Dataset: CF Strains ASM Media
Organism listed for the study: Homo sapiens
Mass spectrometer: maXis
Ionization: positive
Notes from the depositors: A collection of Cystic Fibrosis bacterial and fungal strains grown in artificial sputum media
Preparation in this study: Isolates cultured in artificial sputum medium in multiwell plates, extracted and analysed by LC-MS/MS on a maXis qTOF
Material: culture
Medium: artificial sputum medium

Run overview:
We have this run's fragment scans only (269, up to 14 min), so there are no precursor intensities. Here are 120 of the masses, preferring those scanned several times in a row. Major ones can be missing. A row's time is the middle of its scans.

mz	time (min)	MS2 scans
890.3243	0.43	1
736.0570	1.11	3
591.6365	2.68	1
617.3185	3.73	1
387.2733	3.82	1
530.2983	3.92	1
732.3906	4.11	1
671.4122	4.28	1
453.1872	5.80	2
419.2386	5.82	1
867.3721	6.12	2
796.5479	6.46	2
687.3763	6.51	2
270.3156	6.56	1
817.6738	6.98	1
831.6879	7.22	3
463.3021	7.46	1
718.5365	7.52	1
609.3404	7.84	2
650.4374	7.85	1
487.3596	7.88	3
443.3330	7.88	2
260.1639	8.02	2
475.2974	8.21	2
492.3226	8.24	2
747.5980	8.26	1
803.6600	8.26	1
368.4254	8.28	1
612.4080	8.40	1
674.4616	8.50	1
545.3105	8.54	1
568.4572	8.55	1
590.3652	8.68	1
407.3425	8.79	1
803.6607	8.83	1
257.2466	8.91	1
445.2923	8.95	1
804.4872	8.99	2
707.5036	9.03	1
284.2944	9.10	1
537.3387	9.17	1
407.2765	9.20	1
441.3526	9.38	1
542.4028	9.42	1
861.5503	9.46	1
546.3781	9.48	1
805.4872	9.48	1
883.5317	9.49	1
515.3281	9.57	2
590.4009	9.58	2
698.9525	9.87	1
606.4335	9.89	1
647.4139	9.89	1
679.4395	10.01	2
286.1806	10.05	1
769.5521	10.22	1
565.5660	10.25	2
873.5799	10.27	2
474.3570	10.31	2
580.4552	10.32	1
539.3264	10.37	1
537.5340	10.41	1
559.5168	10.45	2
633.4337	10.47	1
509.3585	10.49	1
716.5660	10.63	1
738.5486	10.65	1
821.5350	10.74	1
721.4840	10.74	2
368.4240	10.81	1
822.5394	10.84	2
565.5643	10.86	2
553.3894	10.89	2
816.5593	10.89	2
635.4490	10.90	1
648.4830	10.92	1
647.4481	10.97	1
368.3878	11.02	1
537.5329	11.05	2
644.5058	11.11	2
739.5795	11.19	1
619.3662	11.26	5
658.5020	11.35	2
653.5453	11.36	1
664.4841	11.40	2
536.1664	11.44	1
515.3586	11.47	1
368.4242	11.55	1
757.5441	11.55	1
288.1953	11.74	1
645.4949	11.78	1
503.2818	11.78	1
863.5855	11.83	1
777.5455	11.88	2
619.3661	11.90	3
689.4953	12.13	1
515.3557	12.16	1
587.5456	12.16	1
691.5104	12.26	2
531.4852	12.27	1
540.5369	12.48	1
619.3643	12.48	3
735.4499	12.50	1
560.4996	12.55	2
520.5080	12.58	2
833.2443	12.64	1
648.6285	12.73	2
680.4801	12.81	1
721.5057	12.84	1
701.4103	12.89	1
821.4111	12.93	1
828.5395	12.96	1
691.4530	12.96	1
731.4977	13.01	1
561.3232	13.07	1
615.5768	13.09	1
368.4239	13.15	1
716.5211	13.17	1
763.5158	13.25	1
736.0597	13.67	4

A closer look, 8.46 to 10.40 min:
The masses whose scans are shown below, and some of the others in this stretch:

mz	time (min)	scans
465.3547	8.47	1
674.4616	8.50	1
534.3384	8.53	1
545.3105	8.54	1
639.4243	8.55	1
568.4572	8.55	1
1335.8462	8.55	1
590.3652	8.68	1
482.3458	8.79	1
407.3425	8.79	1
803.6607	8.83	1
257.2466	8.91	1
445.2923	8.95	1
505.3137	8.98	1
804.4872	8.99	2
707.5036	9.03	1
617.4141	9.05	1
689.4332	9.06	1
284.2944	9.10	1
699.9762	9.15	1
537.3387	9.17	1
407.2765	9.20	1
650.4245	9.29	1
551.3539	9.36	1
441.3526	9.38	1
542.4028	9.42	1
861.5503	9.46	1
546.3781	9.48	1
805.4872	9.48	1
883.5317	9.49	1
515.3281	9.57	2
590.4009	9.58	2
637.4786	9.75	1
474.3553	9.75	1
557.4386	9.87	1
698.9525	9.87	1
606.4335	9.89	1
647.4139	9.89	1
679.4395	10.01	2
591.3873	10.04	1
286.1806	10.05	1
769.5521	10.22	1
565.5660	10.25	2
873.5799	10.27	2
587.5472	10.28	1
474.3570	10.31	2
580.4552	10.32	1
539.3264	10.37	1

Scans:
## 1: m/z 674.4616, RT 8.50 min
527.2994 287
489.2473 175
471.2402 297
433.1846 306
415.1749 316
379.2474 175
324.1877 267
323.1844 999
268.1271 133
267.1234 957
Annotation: Likely CC(C)(C)c1cc(CCC(=O)OCC(CO)(CO)COC(=O)CCc2cc(C(C)(C)C)c(O)c(C(C)(C)C)c2)cc(C(C)(C)C)c1O (C39H60O8, [M+NH4]+). Estimated probability 0.78.
Peak assignments: 267.1234 C14H19O5+; 323.1844 C18H27O5+; 379.2474 C22H35O5+; 433.1846 C23H29O8+; 489.2473 C27H37O8+ (C12H27N lost)
Structure candidates for C39H60O8 [M+NH4]+, most likely first: 78% CC(C)(C)c1cc(CCC(=O)OCC(CO)(CO)COC(=O)CCc2cc(C(C)(C)C)c(O)c(C(C)(C)C)c2)cc(C(C)(C)C)c1O; 22% other

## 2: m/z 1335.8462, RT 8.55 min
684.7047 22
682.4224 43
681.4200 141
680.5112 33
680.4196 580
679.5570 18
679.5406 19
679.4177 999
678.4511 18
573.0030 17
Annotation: Appears at about the same time as scan 1, and the two masses fit one molecule, C39H60O8, as [M+NH4]+ there and [2M+Na]+ here. The ion is then C78H120NaO16+.

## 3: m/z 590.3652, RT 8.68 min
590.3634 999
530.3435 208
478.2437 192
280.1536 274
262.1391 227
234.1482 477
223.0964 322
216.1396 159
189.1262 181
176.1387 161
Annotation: Precursor loses C2H4O2 to 530.3435. No formula scored well. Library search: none.

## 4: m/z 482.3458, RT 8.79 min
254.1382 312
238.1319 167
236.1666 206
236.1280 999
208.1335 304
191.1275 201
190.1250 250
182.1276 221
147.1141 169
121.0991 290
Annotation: No formula scored well. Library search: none.

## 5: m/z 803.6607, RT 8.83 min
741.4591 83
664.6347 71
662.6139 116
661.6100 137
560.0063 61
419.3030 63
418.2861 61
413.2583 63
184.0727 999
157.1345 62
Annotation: Ion formula probably C45H92N2O7P+.
Peak assignments: 157.1345 C8H17N2O+; 184.0727 C5H15NO4P+

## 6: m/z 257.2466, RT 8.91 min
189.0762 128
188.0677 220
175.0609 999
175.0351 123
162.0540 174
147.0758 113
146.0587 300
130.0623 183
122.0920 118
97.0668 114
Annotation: Ion formula probably C16H33O2+. This scan alone may not settle the call. Some main peaks are unassigned, so the spectrum may be mixed.

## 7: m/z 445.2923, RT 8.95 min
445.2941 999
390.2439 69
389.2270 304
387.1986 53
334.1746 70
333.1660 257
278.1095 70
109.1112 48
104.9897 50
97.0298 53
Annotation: Ion formula probably C25H42NaO5+. This ion alone may not settle the call.

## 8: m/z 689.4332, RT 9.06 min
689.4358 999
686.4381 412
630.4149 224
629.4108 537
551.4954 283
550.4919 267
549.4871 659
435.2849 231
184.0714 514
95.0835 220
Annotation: Precursor loses C2H4O2 to 629.4108. No formula scored well. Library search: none.

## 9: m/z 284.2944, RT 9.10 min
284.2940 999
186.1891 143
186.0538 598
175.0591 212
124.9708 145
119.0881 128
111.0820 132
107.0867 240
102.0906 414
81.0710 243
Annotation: Ion formula probably C18H38NO+. Some main peaks are unassigned, so the spectrum may be mixed.

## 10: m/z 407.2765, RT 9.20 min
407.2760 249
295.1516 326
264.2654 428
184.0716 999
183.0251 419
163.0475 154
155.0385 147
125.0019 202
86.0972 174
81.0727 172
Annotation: Low-mass fragments fit 86.0972 C5H12N+. No formula scored well. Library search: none.

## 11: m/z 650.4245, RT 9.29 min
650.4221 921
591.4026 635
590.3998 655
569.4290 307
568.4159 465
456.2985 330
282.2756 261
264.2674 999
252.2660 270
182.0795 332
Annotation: Precursor loses C2H4O2 to 590.3998. No formula scored well. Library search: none.

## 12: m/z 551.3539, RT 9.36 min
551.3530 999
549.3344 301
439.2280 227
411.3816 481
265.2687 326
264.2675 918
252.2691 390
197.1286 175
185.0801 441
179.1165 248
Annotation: Ion formula probably C29H52NaO8+. This scan alone may not settle the call.

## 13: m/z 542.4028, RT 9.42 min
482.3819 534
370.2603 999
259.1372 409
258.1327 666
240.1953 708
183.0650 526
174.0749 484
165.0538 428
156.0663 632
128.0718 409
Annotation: Precursor loses C2H4O2 to 482.3819. Low-mass fragments fit 128.0718 C6H10NO2+. Formula candidates: C30H56NO7+ 0.25. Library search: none.

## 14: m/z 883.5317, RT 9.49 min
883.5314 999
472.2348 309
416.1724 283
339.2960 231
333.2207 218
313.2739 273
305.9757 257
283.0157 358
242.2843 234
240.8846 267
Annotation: Tentatively the lipid PI 36:3 (C45H81O13P, [M+Na]+). Estimated probability 0.54.
Peak assignments: 313.2739 C19H37O3+; 883.5314 C45H81NaO13P+ (precursor)

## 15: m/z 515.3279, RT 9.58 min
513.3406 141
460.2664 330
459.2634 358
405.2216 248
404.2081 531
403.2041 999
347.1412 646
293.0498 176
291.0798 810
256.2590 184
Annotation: Ion C31H48O4P+, likely [M+H]+ of C31H47O4P; structure open. This scan alone may not settle the call. Estimated probability 0.83.
Peak assignments: 291.0798 C15H16O4P+; 347.1412 C19H24O4P+ (C12H24 lost); 403.2041 C23H32O4P+ (C8H16 lost); 405.2216 C23H34O4P+ (C8H14 lost); 459.2634 C27H40O4P+ (C4H8 lost)
Structure candidates for C31H47O4P [M+H]+, most likely first: 5% CC(=O)CP(=O)(Oc1ccc(C(C)(C)C)cc1C(C)(C)C)Oc1ccc(C(C)(C)C)cc1C(C)(C)C (in silico); 5% CC(C)(C)c1cc2c(c(C(C)(C)C)c1)OP(=O)(O)Oc1c(cc(C(C)(C)C)cc1C(C)(C)C)CCC2; 90% other

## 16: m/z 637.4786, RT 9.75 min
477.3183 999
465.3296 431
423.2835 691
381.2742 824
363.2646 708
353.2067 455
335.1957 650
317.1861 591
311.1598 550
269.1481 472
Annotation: Ion C36H65N2O7+, likely [M+H]+ of C36H64N2O7; structure open. This ion alone may not settle the call. Estimated probability 0.70.
Peak assignments: 269.1481 C13H21N2O4+; 311.1598 C15H23N2O5+; 317.1861 C18H25N2O3+; 335.1957 C18H27N2O4+; 353.2067 C18H29N2O5+; 363.2646 C21H35N2O3+; 381.2742 C21H37N2O4+; 423.2835 C23H39N2O5+; 465.3296 C26H45N2O5+ (C10H20O2 lost); 477.3183 C28H45O6+ (C8H20N2O lost)

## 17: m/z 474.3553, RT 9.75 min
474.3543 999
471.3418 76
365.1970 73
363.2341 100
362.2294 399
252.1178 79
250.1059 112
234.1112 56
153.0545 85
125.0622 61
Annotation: Ion formula probably C29H48NO4+. This scan alone may not settle the call.

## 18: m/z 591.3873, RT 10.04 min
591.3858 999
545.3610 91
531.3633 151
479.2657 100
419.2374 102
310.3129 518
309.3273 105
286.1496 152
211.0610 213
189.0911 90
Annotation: Precursor loses C2H4O2 to 531.3633. No formula scored well. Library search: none.

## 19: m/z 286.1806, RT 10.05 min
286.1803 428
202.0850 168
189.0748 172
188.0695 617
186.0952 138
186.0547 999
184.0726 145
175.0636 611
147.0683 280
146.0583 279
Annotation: Ion C18H24NO2+, likely [M+H]+ of C18H23NO2; structure open. Estimated probability 0.83.
Peak assignments: 186.0547 C11H8NO2+ (C7H16 lost); 188.0695 C11H10NO2+ (C7H14 lost); 202.0850 C12H12NO2+ (C6H12 lost); 286.1803 C18H24NO2+ (precursor)
Structure candidates for C18H23NO2 [M+H]+, most likely first: 29% 1-hydroxy-2-(non-1-en-1-yl)quinolin-4-one, CCCCCCCC=Cc1cc(=O)c2ccccc2n1O; 3% 3-(3-cyclohexylpropyl)-4-hydroxy-1H-quinolin-2-one, O=c1[nH]c2ccccc2c(O)c1CCCC1CCCCC1; 68% other

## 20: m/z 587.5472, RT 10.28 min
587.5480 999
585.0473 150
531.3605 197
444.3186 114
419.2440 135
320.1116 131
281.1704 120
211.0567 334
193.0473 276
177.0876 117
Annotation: The ion is C36H72N2NaO2+. This ion alone may not settle the call. Some main peaks are unassigned, so the spectrum may be mixed.

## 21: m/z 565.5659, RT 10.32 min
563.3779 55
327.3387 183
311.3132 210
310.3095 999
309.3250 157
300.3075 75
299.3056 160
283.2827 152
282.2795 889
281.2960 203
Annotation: [M+H]+ of C36H72N2O2; probably N-[2-(hexadecanoylamino)ethyl]octadecanamide, CCCCCCCCCCCCCCCCCC(=O)NCCNC(=O)CCCCCCCCCCCCCCC or a near isomer. Estimated probability 0.72.
Peak assignments: 281.2960 C18H37N2+; 282.2795 C18H36NO+; 299.3056 C18H39N2O+; 309.3250 C20H41N2+; 310.3095 C20H40NO+; 327.3387 C20H43N2O+

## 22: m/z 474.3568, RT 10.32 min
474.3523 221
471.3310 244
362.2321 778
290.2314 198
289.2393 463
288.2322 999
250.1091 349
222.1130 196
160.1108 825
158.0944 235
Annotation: Ion formula probably C29H48NO4+. Estimated probability 0.81.
Peak assignments: 160.1108 C11H14N+; 222.1130 C12H16NO3+; 250.1091 C13H16NO4+; 288.2322 C19H30NO+ (C10H18O3 lost); 289.2393 C16H33O4+ (C13H15N lost); 290.2314 C15H32NO4+ (C14H16 lost); 362.2321 C21H32NO4+ (C8H16 lost); 474.3523 C29H48NO4+ (precursor)

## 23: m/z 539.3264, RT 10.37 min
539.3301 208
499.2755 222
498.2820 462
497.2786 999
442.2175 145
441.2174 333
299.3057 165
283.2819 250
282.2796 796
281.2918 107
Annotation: Ion formula probably C31H49NaO4P+. This ion alone may not settle the call.

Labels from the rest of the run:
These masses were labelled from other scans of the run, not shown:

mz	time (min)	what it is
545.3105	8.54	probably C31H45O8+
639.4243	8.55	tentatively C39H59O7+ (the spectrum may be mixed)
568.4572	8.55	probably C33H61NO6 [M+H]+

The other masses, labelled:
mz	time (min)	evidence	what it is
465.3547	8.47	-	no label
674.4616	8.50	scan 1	likely CC(C)(C)c1cc(CCC(=O)OCC(CO)(CO)COC(=O)CCc2cc(C(C)(C)C)c(O)c(C(C)(C)C)c2)cc(C(C)(C)C)c1O, C39H60O8 [M+NH4]+, usually a lab contaminant
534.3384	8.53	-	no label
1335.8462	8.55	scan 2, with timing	probably [2M+Na]+ of the molecule that gives 674.4616 (C39H60O8), usually a lab contaminant
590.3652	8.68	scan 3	no label
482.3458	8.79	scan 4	no label
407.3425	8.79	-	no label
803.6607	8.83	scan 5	tentatively C45H92N2O7P+
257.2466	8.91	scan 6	tentatively C16H33O2+ (the spectrum may be mixed)
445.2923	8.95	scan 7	tentatively C25H42NaO5+
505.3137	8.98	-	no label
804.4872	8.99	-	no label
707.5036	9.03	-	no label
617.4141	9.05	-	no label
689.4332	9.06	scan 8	no label
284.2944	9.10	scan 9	tentatively C18H38NO+ (the spectrum may be mixed)
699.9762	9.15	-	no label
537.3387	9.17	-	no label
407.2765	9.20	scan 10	no label
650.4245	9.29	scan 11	no label
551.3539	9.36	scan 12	tentatively C29H52NaO8+
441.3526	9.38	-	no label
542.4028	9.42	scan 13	no label
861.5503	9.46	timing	probably [M+H]+ of the molecule that gives 883.5317 (tentatively PI 36:3)
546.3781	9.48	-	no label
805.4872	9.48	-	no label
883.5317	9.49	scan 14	tentatively PI 36:3, C45H81O13P [M+Na]+
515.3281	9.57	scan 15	probably C31H47O4P [M+H]+
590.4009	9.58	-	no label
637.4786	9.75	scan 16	probably C36H64N2O7 [M+H]+
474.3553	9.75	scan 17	tentatively C29H48NO4+
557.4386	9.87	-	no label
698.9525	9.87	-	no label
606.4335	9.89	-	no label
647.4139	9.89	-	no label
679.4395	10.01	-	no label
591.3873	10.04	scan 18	no label
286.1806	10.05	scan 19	probably C18H23NO2 [M+H]+
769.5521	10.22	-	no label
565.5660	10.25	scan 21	likely N-[2-(hexadecanoylamino)ethyl]octadecanamide or an isomer, C36H72N2O2 [M+H]+, usually a lab contaminant
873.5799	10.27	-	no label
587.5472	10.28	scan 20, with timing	probably [M+Na]+ of the molecule that gives 565.5660 (likely N-[2-(hexadecanoylamino)ethyl]octadecanamide or an isomer), usually a lab contaminant
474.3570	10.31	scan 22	tentatively C29H48NO4+
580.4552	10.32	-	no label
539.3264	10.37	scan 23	tentatively C31H49NaO4P+

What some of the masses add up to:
- At 8.50 min, 2 masses probably come from one molecule, likely CC(C)(C)c1cc(CCC(=O)OCC(CO)(CO)COC(=O)CCc2cc(C(C)(C)C)c(O)c(C(C)(C)C)c2)cc(C(C)(C)C)c1O (C39H60O8), usually a lab contaminant: 674.4616 [M+NH4]+ and 1335.8462 [2M+Na]+.
- At 9.49 min, 2 masses probably come from one molecule, tentatively PI 36:3 (C45H81O13P): 883.5317 [M+Na]+ and 861.5503 [M+H]+.
- At 10.25 min, 2 masses probably come from one molecule, likely N-[2-(hexadecanoylamino)ethyl]octadecanamide or an isomer (C36H72N2O2), usually a lab contaminant: 565.5660 [M+H]+ and 587.5472 [M+Na]+.